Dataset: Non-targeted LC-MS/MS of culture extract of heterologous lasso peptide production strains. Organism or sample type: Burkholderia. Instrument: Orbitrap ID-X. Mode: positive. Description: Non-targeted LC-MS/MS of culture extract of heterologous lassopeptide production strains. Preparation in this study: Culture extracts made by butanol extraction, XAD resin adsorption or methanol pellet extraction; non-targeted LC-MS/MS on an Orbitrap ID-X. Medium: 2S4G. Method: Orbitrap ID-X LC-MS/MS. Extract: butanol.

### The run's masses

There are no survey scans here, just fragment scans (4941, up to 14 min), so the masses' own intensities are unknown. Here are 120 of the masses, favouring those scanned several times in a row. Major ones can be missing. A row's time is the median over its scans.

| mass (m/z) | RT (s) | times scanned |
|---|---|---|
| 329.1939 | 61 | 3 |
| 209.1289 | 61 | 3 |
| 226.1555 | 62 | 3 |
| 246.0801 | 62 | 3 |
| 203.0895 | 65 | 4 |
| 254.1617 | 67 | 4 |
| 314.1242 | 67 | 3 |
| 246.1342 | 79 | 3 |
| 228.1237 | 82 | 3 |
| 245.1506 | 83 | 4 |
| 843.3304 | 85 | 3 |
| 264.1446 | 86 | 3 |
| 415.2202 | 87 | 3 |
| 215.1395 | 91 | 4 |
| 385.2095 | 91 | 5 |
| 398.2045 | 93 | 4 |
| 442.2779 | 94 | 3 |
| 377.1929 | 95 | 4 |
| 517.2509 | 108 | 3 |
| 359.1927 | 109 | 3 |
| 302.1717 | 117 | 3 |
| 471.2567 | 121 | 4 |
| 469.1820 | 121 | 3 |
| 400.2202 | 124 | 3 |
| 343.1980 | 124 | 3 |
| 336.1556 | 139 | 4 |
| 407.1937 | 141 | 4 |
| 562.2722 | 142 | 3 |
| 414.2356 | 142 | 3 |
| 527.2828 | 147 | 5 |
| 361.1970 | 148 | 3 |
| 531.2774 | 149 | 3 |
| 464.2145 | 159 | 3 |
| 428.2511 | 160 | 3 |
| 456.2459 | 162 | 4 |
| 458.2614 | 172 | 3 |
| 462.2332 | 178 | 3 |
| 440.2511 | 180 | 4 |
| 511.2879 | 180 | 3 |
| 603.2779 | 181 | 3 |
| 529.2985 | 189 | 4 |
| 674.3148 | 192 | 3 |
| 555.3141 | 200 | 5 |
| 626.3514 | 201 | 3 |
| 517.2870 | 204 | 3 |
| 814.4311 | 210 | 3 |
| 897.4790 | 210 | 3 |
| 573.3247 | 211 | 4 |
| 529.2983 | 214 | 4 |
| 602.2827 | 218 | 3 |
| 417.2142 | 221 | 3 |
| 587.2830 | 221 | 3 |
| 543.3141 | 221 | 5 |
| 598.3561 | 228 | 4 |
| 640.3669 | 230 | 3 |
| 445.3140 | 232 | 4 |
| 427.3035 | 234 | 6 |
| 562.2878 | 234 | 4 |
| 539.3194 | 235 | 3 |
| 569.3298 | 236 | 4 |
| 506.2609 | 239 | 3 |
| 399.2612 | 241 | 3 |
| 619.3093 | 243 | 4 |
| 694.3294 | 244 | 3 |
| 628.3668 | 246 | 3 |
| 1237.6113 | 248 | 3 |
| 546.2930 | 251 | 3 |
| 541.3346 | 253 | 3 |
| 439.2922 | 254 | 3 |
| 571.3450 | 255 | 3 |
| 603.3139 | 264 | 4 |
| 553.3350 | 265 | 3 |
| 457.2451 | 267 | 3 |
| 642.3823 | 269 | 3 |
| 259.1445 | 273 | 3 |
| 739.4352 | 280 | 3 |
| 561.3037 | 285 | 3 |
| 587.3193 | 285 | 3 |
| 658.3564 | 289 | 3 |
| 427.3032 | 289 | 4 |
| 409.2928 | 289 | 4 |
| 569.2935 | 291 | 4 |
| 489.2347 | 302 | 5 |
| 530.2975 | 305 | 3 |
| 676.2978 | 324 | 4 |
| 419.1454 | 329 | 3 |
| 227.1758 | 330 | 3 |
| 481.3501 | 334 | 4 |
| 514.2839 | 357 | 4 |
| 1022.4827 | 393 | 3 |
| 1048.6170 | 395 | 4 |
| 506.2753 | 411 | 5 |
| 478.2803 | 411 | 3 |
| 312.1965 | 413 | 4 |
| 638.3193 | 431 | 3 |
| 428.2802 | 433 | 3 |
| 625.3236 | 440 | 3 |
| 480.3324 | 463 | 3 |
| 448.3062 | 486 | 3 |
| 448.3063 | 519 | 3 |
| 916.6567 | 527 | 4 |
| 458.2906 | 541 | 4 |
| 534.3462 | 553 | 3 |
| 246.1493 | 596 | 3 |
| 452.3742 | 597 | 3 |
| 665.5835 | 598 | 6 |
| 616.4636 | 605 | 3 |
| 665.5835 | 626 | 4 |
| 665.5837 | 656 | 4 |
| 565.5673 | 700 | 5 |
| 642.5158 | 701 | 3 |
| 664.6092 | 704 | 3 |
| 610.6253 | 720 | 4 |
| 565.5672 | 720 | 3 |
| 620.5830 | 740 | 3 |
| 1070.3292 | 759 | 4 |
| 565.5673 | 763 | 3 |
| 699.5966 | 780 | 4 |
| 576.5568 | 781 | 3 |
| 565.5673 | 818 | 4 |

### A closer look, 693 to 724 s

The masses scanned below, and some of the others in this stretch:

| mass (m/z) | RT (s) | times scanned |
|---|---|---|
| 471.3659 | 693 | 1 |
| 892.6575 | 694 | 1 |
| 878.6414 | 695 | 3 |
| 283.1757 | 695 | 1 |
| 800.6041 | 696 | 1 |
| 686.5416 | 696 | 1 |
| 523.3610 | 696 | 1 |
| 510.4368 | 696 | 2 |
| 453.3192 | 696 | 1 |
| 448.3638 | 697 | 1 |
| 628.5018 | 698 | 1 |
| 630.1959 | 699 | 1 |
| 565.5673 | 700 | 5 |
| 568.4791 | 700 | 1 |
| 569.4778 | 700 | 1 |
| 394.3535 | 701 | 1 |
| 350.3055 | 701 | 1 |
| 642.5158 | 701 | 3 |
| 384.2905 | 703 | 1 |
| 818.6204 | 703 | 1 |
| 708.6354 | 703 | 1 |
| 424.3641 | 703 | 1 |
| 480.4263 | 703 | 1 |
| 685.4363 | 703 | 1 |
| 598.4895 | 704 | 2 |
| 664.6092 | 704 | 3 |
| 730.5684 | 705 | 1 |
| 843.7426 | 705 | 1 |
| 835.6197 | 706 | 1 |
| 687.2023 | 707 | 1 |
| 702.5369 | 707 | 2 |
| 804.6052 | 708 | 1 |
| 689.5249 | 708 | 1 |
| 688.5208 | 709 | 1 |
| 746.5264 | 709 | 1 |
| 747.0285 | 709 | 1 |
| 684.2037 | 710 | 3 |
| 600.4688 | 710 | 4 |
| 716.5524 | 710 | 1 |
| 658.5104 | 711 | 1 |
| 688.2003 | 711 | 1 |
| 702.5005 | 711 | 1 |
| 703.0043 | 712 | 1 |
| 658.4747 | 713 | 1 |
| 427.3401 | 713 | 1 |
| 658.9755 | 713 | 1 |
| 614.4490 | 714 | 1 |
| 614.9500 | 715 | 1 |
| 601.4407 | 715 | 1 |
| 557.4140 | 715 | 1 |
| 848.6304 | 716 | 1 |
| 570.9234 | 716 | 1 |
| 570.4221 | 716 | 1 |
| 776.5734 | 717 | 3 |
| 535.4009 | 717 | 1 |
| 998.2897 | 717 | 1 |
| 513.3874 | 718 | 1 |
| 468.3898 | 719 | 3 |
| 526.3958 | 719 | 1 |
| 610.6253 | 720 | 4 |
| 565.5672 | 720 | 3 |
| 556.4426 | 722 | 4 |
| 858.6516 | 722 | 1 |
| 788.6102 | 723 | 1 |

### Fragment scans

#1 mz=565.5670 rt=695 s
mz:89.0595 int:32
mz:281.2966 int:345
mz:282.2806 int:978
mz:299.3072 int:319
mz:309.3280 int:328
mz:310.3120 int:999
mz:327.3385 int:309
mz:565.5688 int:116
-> Ion formula C36H73N2O2+; adduct and structure open.

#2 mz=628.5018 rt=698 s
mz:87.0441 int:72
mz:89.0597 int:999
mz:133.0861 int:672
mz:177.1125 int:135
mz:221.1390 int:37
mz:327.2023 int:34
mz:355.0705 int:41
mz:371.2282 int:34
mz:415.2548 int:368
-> [M+NH4]+ of C32H66O10; a weak lead is CCCCCCCCCCCCCCOCCOCCOCCOCCOCCOCCOCCOCCOCCO or something close to it. (p = 0.65).
Assigned peaks:
  m/z 87.0441 C4H7O2+
  m/z 89.0597 C4H9O2+
  m/z 133.0861 C6H13O3+
  m/z 177.1125 C8H17O4+
  m/z 415.2548 C18H39O10+

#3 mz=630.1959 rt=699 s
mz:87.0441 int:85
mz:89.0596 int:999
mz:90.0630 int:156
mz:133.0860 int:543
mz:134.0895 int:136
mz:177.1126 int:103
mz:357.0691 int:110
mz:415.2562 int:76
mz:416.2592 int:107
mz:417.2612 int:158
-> Fragments with one fitting formula: 133.0860 C6H13O3+, 89.0596 C4H9O2+, 87.0441 C4H7O2+. Possible markers: 133.0860 (polyethylene glycol unit), 89.0596 (polyethylene glycol unit). Formula: undetermined. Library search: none.

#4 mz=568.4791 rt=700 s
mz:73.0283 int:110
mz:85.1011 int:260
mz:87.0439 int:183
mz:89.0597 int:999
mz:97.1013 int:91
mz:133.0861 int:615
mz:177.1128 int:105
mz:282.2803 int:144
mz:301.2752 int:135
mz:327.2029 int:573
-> [M+NH4]+ of C30H62O8; a weak lead is CCCCCCCCCCCCCCCCOCCOCCOCCOCCOCCOCCOCCO or something close to it. (p = 0.66). Class: Organooxygen compounds.
Assigned peaks:
  m/z 73.0283 C3H5O2+
  m/z 85.1011 C6H13+
  m/z 87.0439 C4H7O2+
  m/z 97.1013 C7H13+
  m/z 282.2803 C18H36NO+

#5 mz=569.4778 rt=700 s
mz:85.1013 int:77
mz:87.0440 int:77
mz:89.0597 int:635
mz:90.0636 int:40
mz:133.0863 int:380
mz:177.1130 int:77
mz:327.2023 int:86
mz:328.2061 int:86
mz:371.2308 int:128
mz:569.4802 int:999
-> Fragments with one fitting formula: 133.0863 C6H13O3+, 89.0597 C4H9O2+, 87.0440 C4H7O2+, 85.1013 C6H13+. Possible markers: 133.0863 (polyethylene glycol unit), 89.0597 (polyethylene glycol unit). Formula: undetermined. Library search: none.

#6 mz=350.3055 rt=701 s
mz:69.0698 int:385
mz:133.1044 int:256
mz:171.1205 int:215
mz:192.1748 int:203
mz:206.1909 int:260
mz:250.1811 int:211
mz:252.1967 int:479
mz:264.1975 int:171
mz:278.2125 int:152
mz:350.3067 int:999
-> C22H40NO2+; most likely C22H39NO2 as [M+H]+. No structure assigned. (p = 0.81).
Assigned peaks:
  m/z 69.0698 C5H9+
  m/z 192.1748 C13H22N+ (C9H18O2 lost)
  m/z 206.1909 C14H24N+ (C8H16O2 lost)
  m/z 250.1811 C15H24NO2+ (C7H16 lost)
  m/z 252.1967 C15H26NO2+ (C7H14 lost)
  m/z 278.2125 C17H28NO2+ (C5H12 lost)
  m/z 350.3067 precursor

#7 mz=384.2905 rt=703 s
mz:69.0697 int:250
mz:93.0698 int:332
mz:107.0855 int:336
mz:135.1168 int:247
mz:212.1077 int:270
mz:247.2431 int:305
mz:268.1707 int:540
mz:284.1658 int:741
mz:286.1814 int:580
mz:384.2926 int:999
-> Fragments with one fitting formula: 135.1168 C10H15+, 107.0855 C8H11+, 93.0698 C7H9+, 69.0697 C5H9+. Formula: undetermined. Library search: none.

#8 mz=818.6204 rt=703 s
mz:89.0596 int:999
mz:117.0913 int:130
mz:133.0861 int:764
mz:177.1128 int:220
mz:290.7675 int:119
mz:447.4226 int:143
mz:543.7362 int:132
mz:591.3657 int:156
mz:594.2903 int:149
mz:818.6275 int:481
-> Fragments with one fitting formula: 133.0861 C6H13O3+, 117.0913 C6H13O2+, 89.0596 C4H9O2+. Possible markers: 133.0861 (polyethylene glycol unit), 89.0596 (polyethylene glycol unit). Formula: undetermined. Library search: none.

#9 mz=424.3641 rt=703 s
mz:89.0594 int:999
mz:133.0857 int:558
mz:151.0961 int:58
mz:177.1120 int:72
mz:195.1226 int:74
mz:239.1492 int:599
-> Likely Laureth-5, CCCCCCCCCCCCOCCOCCOCCOCCOCCO or a close isomer (C22H46O6, [M+NH4]+). (p = 0.78).
Chance of each structure for C22H46O6 [M+NH4]+:
  Laureth-5, CCCCCCCCCCCCOCCOCCOCCOCCOCCO (24%)
  CCCCCCCCCCC(C)OCCOCCOCCOCCOCCO (17%)
  CCCCCCCCCC(CC)OCCOCCOCCOCCOCCO (9%)
  CCCCCCCC(CCCC)OCCOCCOCCOCCOCCO (4%)
  other (46%)
Assigned peaks:
  m/z 151.0961 C6H15O4+
  m/z 195.1226 C8H19O5+
  m/z 239.1492 C10H23O6+ (C12H27N lost)

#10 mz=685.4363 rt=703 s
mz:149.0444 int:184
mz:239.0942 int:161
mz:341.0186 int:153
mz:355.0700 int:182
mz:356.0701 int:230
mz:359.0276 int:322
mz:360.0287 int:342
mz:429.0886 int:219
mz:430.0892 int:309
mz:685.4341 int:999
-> Reads as siloxane background ion. (p = 0.95)

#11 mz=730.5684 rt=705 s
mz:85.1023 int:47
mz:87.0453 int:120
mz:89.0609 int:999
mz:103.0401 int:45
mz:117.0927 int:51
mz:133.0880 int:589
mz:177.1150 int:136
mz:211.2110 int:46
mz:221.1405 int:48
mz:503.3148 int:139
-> Best ion formula, uncertain: C37H80NO12+.

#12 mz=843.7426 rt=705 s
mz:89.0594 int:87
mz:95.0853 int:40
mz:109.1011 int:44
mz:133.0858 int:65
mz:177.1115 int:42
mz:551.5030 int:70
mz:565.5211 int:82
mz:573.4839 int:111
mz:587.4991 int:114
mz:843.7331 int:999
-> Fragments with one fitting formula: 133.0858 C6H13O3+, 109.1011 C8H13+, 95.0853 C7H11+, 89.0594 C4H9O2+. Possible markers: 133.0858 (polyethylene glycol unit), 89.0594 (polyethylene glycol unit). Formula: undetermined. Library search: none.

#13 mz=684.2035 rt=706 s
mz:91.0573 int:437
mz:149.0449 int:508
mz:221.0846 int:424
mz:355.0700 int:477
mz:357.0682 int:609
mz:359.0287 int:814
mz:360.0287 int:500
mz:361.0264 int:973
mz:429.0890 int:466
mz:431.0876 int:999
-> Reads as siloxane background ion. A better scan would help confirm this. (p = 0.93)

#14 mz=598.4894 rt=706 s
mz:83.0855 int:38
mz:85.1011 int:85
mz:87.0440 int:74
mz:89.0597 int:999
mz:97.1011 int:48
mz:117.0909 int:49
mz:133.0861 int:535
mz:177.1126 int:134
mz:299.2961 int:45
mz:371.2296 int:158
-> [M+NH4]+ of C31H64O9; a weak lead is CCCCCCCCCCCCCCCOCCOCCOCCOCCOCCOCCOCCOCCO or something close to it. (p = 0.68). Class: Organooxygen compounds.
Assigned peaks:
  m/z 85.1011 C6H13+
  m/z 87.0440 C4H7O2+
  m/z 97.1011 C7H13+
  m/z 117.0909 C6H13O2+

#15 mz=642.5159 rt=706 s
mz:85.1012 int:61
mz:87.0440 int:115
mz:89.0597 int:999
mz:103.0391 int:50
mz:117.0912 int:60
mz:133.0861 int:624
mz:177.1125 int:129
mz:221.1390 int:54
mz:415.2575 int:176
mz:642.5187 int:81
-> C33H72NO10+; most likely C33H68O10 as [M+NH4]+. No structure assigned. (p = 0.86).
Chance of each structure for C33H68O10 [M+NH4]+:
  CCCCCCCCCCCCCCCOCCOCCOCCOCCOCCOCCOCCOCCOCCO (46%)
  CCCCCCCCCCCCCC(C)OCCOCCOCCOCCOCCOCCOCCOCCOCCO (in silico) (3%)
  other (51%)
Assigned peaks:
  m/z 85.1012 C6H13+
  m/z 87.0440 C4H7O2+
  m/z 89.0597 C4H9O2+
  m/z 103.0391 C4H7O3+
  m/z 117.0912 C6H13O2+
  m/z 133.0861 C6H13O3+
  m/z 177.1125 C8H17O4+
  m/z 221.1390 C10H21O5+
  m/z 642.5187 precursor

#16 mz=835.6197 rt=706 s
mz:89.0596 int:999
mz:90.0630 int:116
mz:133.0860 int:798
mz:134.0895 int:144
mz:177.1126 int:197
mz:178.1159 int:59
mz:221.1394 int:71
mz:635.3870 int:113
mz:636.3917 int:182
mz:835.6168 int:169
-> Best ion formula, uncertain: C41H88NO15+. The selected precursor is its M+1 isotope peak. (p = 0.69)

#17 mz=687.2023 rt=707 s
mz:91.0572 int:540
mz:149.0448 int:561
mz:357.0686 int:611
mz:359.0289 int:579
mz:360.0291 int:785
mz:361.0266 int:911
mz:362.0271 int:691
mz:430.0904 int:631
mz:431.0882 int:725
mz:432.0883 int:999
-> Fragments with one fitting formula: 149.0448 C5H9O5+. Formula: undetermined. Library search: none.

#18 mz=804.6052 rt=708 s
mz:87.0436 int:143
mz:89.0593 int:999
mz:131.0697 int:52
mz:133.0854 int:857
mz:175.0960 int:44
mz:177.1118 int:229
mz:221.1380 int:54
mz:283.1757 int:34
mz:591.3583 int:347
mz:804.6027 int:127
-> Best ion formula, uncertain: C40H86NO14+. (p = 0.50). Class: Organooxygen compounds.
Chance of each structure for C40H82O14 [M+NH4]+:
  CCCCCCCCCCCCCCOCCOCCOCCOCCOCCOCCOCCOCCOCCOCCOCCOCCOCCO (42%)
  other (58%)
Assigned peaks:
  m/z 87.0436 C4H7O2+
  m/z 89.0593 C4H9O2+
  m/z 131.0697 C6H11O3+
  m/z 133.0854 C6H13O3+
  m/z 175.0960 C8H15O4+
  m/z 177.1118 C8H17O4+
  m/z 221.1380 C10H21O5+
  m/z 591.3583 C26H55O14+
  m/z 804.6027 precursor

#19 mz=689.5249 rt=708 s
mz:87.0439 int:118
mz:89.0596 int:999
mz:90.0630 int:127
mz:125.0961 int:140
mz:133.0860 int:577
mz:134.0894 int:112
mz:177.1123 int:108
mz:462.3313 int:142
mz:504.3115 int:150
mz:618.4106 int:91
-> Best ion formula, uncertain: C34H74NO12+. The selected precursor is its M+1 isotope peak. (p = 0.73)

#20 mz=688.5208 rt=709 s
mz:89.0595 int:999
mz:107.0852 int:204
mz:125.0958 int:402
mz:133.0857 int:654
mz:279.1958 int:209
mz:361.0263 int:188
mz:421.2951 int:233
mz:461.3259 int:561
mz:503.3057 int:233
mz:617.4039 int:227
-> C34H74NO12+; most likely C34H70O12 as [M+NH4]+. No structure assigned. (p = 0.75).
Chance of each structure for C34H70O12 [M+NH4]+:
  CCCCCCCCCCCCOCCOCCOCCOCCOCCOCCOCCOCCOCCOCCOCCO (15%)
  other (85%)
Assigned peaks:
  m/z 89.0595 C4H9O2+
  m/z 107.0852 C8H11+
  m/z 125.0958 C8H13O+
  m/z 133.0857 C6H13O3+
  m/z 279.1958 C17H27O3+
  m/z 503.3057 C22H47O12+ (C12H27N lost)

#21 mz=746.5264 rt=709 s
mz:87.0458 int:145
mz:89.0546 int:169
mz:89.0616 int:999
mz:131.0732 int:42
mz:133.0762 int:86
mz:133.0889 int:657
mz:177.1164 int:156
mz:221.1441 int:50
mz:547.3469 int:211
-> Best ion formula, uncertain: C36H76NO14+. This spectrum alone may not be enough to confirm it. Much of the strong signal is not assigned to this ion.

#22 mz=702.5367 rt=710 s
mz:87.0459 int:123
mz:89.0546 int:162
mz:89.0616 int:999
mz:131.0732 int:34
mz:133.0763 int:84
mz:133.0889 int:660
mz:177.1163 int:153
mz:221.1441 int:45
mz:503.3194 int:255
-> Best ion formula, uncertain: C35H76NO12+. Much of the strong signal is not assigned to this ion.

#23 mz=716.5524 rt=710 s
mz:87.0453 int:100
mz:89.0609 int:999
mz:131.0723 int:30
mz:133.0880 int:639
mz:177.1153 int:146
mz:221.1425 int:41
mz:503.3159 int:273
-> Best ion formula, uncertain: C36H78NO12+. A better scan would help confirm this.

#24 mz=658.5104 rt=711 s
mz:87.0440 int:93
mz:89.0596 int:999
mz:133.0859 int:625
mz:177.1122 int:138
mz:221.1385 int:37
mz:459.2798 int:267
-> C33H72NO11+; most likely C33H68O11 as [M+NH4]+. No structure assigned. (p = 0.78).
Chance of each structure for C33H68O11 [M+NH4]+:
  C13-Alcohol-10-ethoxylate, CCCCCCCCCCCCCOCCOCCOCCOCCOCCOCCOCCOCCOCCOCCO (23%)
  CCCCCCCCCCCC(C)OCCOCCOCCOCCOCCOCCOCCOCCOCCOCCO (20%)
  CC(C)CCCCCCCCCCOCCOCCOCCOCCOCCOCCOCCOCCOCCOCCO (5%)
  other (52%)
Assigned peaks:
  m/z 87.0440 C4H7O2+
  m/z 89.0596 C4H9O2+
  m/z 133.0859 C6H13O3+
  m/z 177.1122 C8H17O4+
  m/z 459.2798 C20H43O11+ (C13H29N lost)

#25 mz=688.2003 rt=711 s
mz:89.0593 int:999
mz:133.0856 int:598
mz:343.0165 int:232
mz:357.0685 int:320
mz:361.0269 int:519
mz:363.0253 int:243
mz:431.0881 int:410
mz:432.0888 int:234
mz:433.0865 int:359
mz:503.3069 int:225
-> Fragments with one fitting formula: 89.0593 C4H9O2+. Possible markers: 89.0593 (polyethylene glycol unit). Candidate ion formulas, none certain: C34H35NNaO13+ 0.10. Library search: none.

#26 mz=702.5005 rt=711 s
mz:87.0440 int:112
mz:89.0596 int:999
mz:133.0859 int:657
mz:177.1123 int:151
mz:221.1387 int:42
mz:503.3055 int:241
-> C34H72NO13+; most likely C34H68O13 as [M+NH4]+. No structure assigned. (p = 0.79).
Chance of each structure for C34H68O13 [M+NH4]+:
  CCCCCCCCCCOCCOCCOCCOCCOCCOCCOCCOCCOCCOCCOCCC(=O)OC (9%)
  CCCCCCCCCCOCCOCCOCCOCCOCCOCCOCCOCCOCCOCCOCCOC(C)=O (7%)
  CCCCCCCCCCCC(=O)OCCOCCOCCOCCOCCOCCOCCOCCOCCOCCOCCO (6%)
  other (78%)
Assigned peaks:
  m/z 87.0440 C4H7O2+
  m/z 89.0596 C4H9O2+
  m/z 133.0859 C6H13O3+
  m/z 177.1123 C8H17O4+
  m/z 221.1387 C10H21O5+
  m/z 503.3055 C22H47O12+ (C12H25NO lost)

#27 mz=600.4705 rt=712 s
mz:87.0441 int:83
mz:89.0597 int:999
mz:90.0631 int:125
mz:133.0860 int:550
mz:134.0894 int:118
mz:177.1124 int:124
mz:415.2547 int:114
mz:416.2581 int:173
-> Likely Polidocanol, CCCCCCCCCCCCOCCOCCOCCOCCOCCOCCOCCOCCOCCO or a close isomer (C30H62O10, [M+NH4]+). (p = 0.84).
Assigned peaks:
  m/z 87.0441 C4H7O2+
  m/z 89.0597 C4H9O2+
  m/z 133.0860 C6H13O3+
  m/z 177.1124 C8H17O4+
  m/z 415.2547 C18H39O10+ (C12H27N lost)

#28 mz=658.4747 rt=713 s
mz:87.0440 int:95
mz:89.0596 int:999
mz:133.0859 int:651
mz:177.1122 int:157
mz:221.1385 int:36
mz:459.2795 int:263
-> Best ion formula, uncertain: C32H68NO12+. This spectrum alone may not be enough to confirm it. (p = 0.66).
Assigned peaks:
  m/z 87.0440 C4H7O2+
  m/z 89.0596 C4H9O2+
  m/z 133.0859 C6H13O3+
  m/z 177.1122 C8H17O4+
  m/z 459.2795 C20H43O11+ (C12H25NO lost)

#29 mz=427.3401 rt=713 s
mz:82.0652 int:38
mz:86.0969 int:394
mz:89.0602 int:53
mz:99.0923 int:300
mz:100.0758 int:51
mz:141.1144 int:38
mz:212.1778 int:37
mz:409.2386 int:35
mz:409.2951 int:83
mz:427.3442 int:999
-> Fragments with one fitting formula: 100.0758 C5H10NO+, 99.0923 C5H11N2+, 89.0602 C4H9O2+, 86.0969 C5H12N+, 82.0652 C5H8N+. Possible markers: 86.0969 (leucine or isoleucine immonium). Formula: undetermined. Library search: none.

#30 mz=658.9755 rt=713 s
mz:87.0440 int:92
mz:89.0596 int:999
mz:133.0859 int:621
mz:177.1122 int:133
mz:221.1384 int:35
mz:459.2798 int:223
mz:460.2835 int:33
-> Fragments with one fitting formula: 133.0859 C6H13O3+, 89.0596 C4H9O2+, 87.0440 C4H7O2+. Possible markers: 133.0859 (polyethylene glycol unit), 89.0596 (polyethylene glycol unit). Formula: undetermined. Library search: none.

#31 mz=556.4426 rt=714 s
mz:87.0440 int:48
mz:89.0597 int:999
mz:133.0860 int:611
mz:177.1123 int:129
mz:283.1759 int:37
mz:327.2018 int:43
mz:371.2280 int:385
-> Likely Octaethylene glycol monododecyl ether, CCCCCCCCCCCCOCCOCCOCCOCCOCCOCCOCCOCCO or a close isomer (C28H58O9, [M+NH4]+). (p = 0.71).
Assigned peaks:
  m/z 87.0440 C4H7O2+
  m/z 89.0597 C4H9O2+
  m/z 133.0860 C6H13O3+
  m/z 177.1123 C8H17O4+
  m/z 327.2018 C14H31O8+
  m/z 371.2280 C16H35O9+ (C12H27N lost)

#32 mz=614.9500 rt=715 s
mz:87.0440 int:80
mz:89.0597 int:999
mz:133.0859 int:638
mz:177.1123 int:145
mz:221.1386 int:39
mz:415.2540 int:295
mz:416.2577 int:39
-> Fragments with one fitting formula: 133.0859 C6H13O3+, 89.0597 C4H9O2+, 87.0440 C4H7O2+. Possible markers: 133.0859 (polyethylene glycol unit), 89.0597 (polyethylene glycol unit). Formula: undetermined. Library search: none.

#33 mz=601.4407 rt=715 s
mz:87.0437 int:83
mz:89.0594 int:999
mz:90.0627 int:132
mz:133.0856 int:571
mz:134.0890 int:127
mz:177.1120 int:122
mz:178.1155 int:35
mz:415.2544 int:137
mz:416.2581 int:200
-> Fragments with one fitting formula: 89.0594 C4H9O2+, 87.0437 C4H7O2+. Possible markers: 89.0594 (polyethylene glycol unit). Formula: undetermined. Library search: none.

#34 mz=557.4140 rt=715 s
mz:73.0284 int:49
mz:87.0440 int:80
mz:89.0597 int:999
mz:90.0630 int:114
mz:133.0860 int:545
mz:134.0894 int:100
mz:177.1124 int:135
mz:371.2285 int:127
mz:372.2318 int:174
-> Fragments with one fitting formula: 133.0860 C6H13O3+, 89.0597 C4H9O2+, 87.0440 C4H7O2+. Possible markers: 133.0860 (polyethylene glycol unit), 89.0597 (polyethylene glycol unit). Formula: undetermined. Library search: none.

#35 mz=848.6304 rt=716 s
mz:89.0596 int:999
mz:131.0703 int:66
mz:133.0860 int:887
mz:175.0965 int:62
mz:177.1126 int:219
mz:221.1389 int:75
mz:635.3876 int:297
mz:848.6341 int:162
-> Best ion formula, uncertain: C42H90NO15+. (p = 0.58).
Chance of each structure for C42H86O15 [M+NH4]+:
  CCCCCCCCCCCCCCOCCOCCOCCOCCOCCOCCOCCOCCOCCOCCOCCOCCOCCOCCO (46%)
  other (54%)
Assigned peaks:
  m/z 89.0596 C4H9O2+
  m/z 131.0703 C6H11O3+
  m/z 133.0860 C6H13O3+
  m/z 175.0965 C8H15O4+
  m/z 177.1126 C8H17O4+
  m/z 221.1389 C10H21O5+
  m/z 635.3876 C28H59O15+
  m/z 848.6341 precursor

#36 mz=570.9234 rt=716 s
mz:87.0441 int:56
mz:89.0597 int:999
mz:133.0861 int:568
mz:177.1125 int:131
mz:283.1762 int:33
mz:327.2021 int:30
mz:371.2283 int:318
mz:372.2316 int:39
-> Fragments with one fitting formula: 133.0861 C6H13O3+, 89.0597 C4H9O2+, 87.0441 C4H7O2+. Possible markers: 133.0861 (polyethylene glycol unit), 89.0597 (polyethylene glycol unit). Formula: undetermined. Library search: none.

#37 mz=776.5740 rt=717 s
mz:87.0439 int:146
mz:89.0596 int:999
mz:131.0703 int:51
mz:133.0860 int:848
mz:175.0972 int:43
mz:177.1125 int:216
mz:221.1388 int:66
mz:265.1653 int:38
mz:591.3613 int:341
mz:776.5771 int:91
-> Best ion formula, uncertain: C38H82NO14+. (p = 0.50).
Chance of each structure for C38H78O14 [M+NH4]+:
  CCCCCCCCCCCCOCCOCCOCCOCCOCCOCCOCCOCCOCCOCCOCCOCCOCCO (42%)
  other (58%)
Assigned peaks:
  m/z 87.0439 C4H7O2+
  m/z 89.0596 C4H9O2+
  m/z 131.0703 C6H11O3+
  m/z 133.0860 C6H13O3+
  m/z 175.0972 C8H15O4+
  m/z 177.1125 C8H17O4+
  m/z 221.1388 C10H21O5+
  m/z 591.3613 C26H55O14+ (C12H27N lost)
  m/z 776.5771 precursor

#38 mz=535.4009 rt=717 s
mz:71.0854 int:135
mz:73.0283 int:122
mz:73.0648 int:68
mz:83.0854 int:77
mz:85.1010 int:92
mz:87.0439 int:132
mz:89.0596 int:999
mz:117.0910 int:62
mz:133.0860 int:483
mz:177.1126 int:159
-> Fragments with one fitting formula: 133.0860 C6H13O3+, 117.0910 C6H13O2+, 89.0596 C4H9O2+, 87.0439 C4H7O2+, 85.1010 C6H13+, 83.0854 C6H11+, 73.0648 C4H9O+, 73.0283 C3H5O2+, 71.0854 C5H11+. Possible markers: 133.0860 (polyethylene glycol unit), 89.0596 (polyethylene glycol unit). Formula: undetermined. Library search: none.

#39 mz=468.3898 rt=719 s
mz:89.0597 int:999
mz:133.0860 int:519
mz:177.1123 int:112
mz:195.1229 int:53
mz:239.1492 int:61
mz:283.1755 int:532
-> C24H54NO7+; most likely C24H50O7 as [M+NH4]+. No structure assigned. (p = 0.84). Class: Organooxygen compounds.
Chance of each structure for C24H50O7 [M+NH4]+:
  Hexaethylene glycol monododecyl ether, CCCCCCCCCCCCOCCOCCOCCOCCOCCOCCO (38%)
  CCCCCCCCCCC(C)OCCOCCOCCOCCOCCOCCO (in silico) (5%)
  other (57%)
Assigned peaks:
  m/z 195.1229 C8H19O5+
  m/z 239.1492 C10H23O6+
  m/z 283.1755 C12H27O7+ (C12H27N lost)

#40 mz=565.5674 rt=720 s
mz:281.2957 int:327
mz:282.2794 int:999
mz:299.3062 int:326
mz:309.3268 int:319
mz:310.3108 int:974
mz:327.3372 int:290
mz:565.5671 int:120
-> Likely N-[2-(hexadecanoylamino)ethyl]octadecanamide, CCCCCCCCCCCCCCCCCC(=O)NCCNC(=O)CCCCCCCCCCCCCCC or a close isomer (C36H72N2O2, [M+H]+). (p = 0.73).
Assigned peaks:
  m/z 281.2957 C18H37N2+
  m/z 282.2794 C18H36NO+
  m/z 299.3062 C18H39N2O+
  m/z 309.3268 C20H41N2+
  m/z 310.3108 C20H40NO+
  m/z 327.3372 C20H43N2O+
  m/z 565.5671 precursor

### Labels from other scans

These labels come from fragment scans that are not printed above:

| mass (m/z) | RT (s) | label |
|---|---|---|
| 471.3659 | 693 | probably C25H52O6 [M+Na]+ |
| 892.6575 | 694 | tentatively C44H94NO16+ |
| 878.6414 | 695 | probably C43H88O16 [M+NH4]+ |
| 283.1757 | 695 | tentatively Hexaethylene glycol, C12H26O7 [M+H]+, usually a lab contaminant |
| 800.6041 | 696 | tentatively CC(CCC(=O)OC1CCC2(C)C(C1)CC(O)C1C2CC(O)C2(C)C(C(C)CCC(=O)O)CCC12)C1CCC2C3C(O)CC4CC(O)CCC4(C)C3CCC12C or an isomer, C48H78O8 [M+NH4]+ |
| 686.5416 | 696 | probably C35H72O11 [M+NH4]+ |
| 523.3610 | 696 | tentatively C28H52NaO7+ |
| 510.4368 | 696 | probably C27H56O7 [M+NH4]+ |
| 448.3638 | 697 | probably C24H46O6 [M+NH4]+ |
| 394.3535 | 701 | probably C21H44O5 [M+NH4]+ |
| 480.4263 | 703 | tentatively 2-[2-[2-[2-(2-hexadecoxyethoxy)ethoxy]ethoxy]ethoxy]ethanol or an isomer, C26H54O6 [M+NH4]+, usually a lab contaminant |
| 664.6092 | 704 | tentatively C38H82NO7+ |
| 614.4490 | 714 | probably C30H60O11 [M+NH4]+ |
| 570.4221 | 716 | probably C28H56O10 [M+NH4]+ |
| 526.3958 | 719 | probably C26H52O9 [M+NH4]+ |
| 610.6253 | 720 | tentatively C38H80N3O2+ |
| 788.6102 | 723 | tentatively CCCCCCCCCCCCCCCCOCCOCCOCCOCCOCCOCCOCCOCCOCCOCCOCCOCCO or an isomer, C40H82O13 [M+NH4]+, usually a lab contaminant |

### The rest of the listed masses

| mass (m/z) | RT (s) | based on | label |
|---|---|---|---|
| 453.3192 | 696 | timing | probably [M+Na]+ of the molecule that gives 448.3638 (C24H46O6) |
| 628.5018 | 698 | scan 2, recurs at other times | tentatively CCCCCCCCCCCCCCOCCOCCOCCOCCOCCOCCOCCOCCOCCO or an isomer, C32H66O10 [M+NH4]+, usually a lab contaminant (perhaps background, or a peak's tail) |
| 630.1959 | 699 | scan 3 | unlabelled |
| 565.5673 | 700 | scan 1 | probably C36H73N2O2+ |
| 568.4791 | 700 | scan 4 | tentatively CCCCCCCCCCCCCCCCOCCOCCOCCOCCOCCOCCOCCO or an isomer, C30H62O8 [M+NH4]+, usually a lab contaminant |
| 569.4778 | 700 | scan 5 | unlabelled |
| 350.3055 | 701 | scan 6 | probably C22H39NO2 [M+H]+ |
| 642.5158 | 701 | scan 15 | probably C33H68O10 [M+NH4]+ |
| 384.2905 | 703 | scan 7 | unlabelled |
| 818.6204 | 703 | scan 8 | unlabelled |
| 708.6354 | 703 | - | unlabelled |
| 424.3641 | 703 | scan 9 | likely Laureth-5 or an isomer, C22H46O6 [M+NH4]+, usually a lab contaminant |
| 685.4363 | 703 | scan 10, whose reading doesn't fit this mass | unlabelled |
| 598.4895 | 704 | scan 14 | tentatively CCCCCCCCCCCCCCCOCCOCCOCCOCCOCCOCCOCCOCCO or an isomer, C31H64O9 [M+NH4]+, usually a lab contaminant |
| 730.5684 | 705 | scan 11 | tentatively C37H80NO12+ |
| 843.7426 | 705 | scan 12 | unlabelled |
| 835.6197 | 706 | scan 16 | perhaps an isotope peak of C41H88NO15+ |
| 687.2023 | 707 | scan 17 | unlabelled |
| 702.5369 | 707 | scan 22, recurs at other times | tentatively C35H76NO12+ (the spectrum may be mixed) (perhaps background, or a peak's tail) |
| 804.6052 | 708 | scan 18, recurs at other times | tentatively C40H86NO14+ (perhaps background, or a peak's tail) |
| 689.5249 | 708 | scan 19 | perhaps an isotope peak of C34H74NO12+ |
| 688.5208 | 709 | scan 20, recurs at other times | probably C34H70O12 [M+NH4]+ (perhaps background, or a peak's tail) |
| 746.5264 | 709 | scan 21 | tentatively C36H76NO14+ (the spectrum may be mixed) |
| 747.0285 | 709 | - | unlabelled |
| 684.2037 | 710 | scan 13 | probably a siloxane background ion |
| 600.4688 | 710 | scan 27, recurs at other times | likely Polidocanol or an isomer, C30H62O10 [M+NH4]+, usually a lab contaminant (perhaps background, or a peak's tail) |
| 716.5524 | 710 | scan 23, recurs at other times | tentatively C36H78NO12+ (perhaps background, or a peak's tail) |
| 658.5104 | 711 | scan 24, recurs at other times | probably C33H68O11 [M+NH4]+ (perhaps background, or a peak's tail) |
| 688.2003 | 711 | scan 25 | unlabelled |
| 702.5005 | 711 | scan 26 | probably C34H68O13 [M+NH4]+ |
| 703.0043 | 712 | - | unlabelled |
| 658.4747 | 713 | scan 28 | tentatively C32H68NO12+ |
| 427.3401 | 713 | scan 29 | unlabelled |
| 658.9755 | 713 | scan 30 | unlabelled |
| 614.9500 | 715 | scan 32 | unlabelled |
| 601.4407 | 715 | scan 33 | unlabelled |
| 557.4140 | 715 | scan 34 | unlabelled |
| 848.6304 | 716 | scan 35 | tentatively C42H90NO15+ |
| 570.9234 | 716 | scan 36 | unlabelled |
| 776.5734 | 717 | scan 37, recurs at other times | tentatively C38H82NO14+ (perhaps background, or a peak's tail) |
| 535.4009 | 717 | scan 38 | unlabelled |
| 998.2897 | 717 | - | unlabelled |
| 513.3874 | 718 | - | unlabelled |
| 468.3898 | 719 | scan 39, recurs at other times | probably C24H50O7 [M+NH4]+ (perhaps background, or a peak's tail) |
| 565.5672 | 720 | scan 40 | likely N-[2-(hexadecanoylamino)ethyl]octadecanamide or an isomer, C36H72N2O2 [M+H]+, usually a lab contaminant |
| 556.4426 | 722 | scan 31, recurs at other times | likely Octaethylene glycol monododecyl ether or an isomer, C28H58O9 [M+NH4]+, usually a lab contaminant (perhaps background, or a peak's tail) |
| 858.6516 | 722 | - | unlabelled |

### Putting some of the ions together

- At 697 s, 2 masses probably come from one molecule, C24H46O6: 448.3638 [M+NH4]+ and 453.3192 [M+Na]+.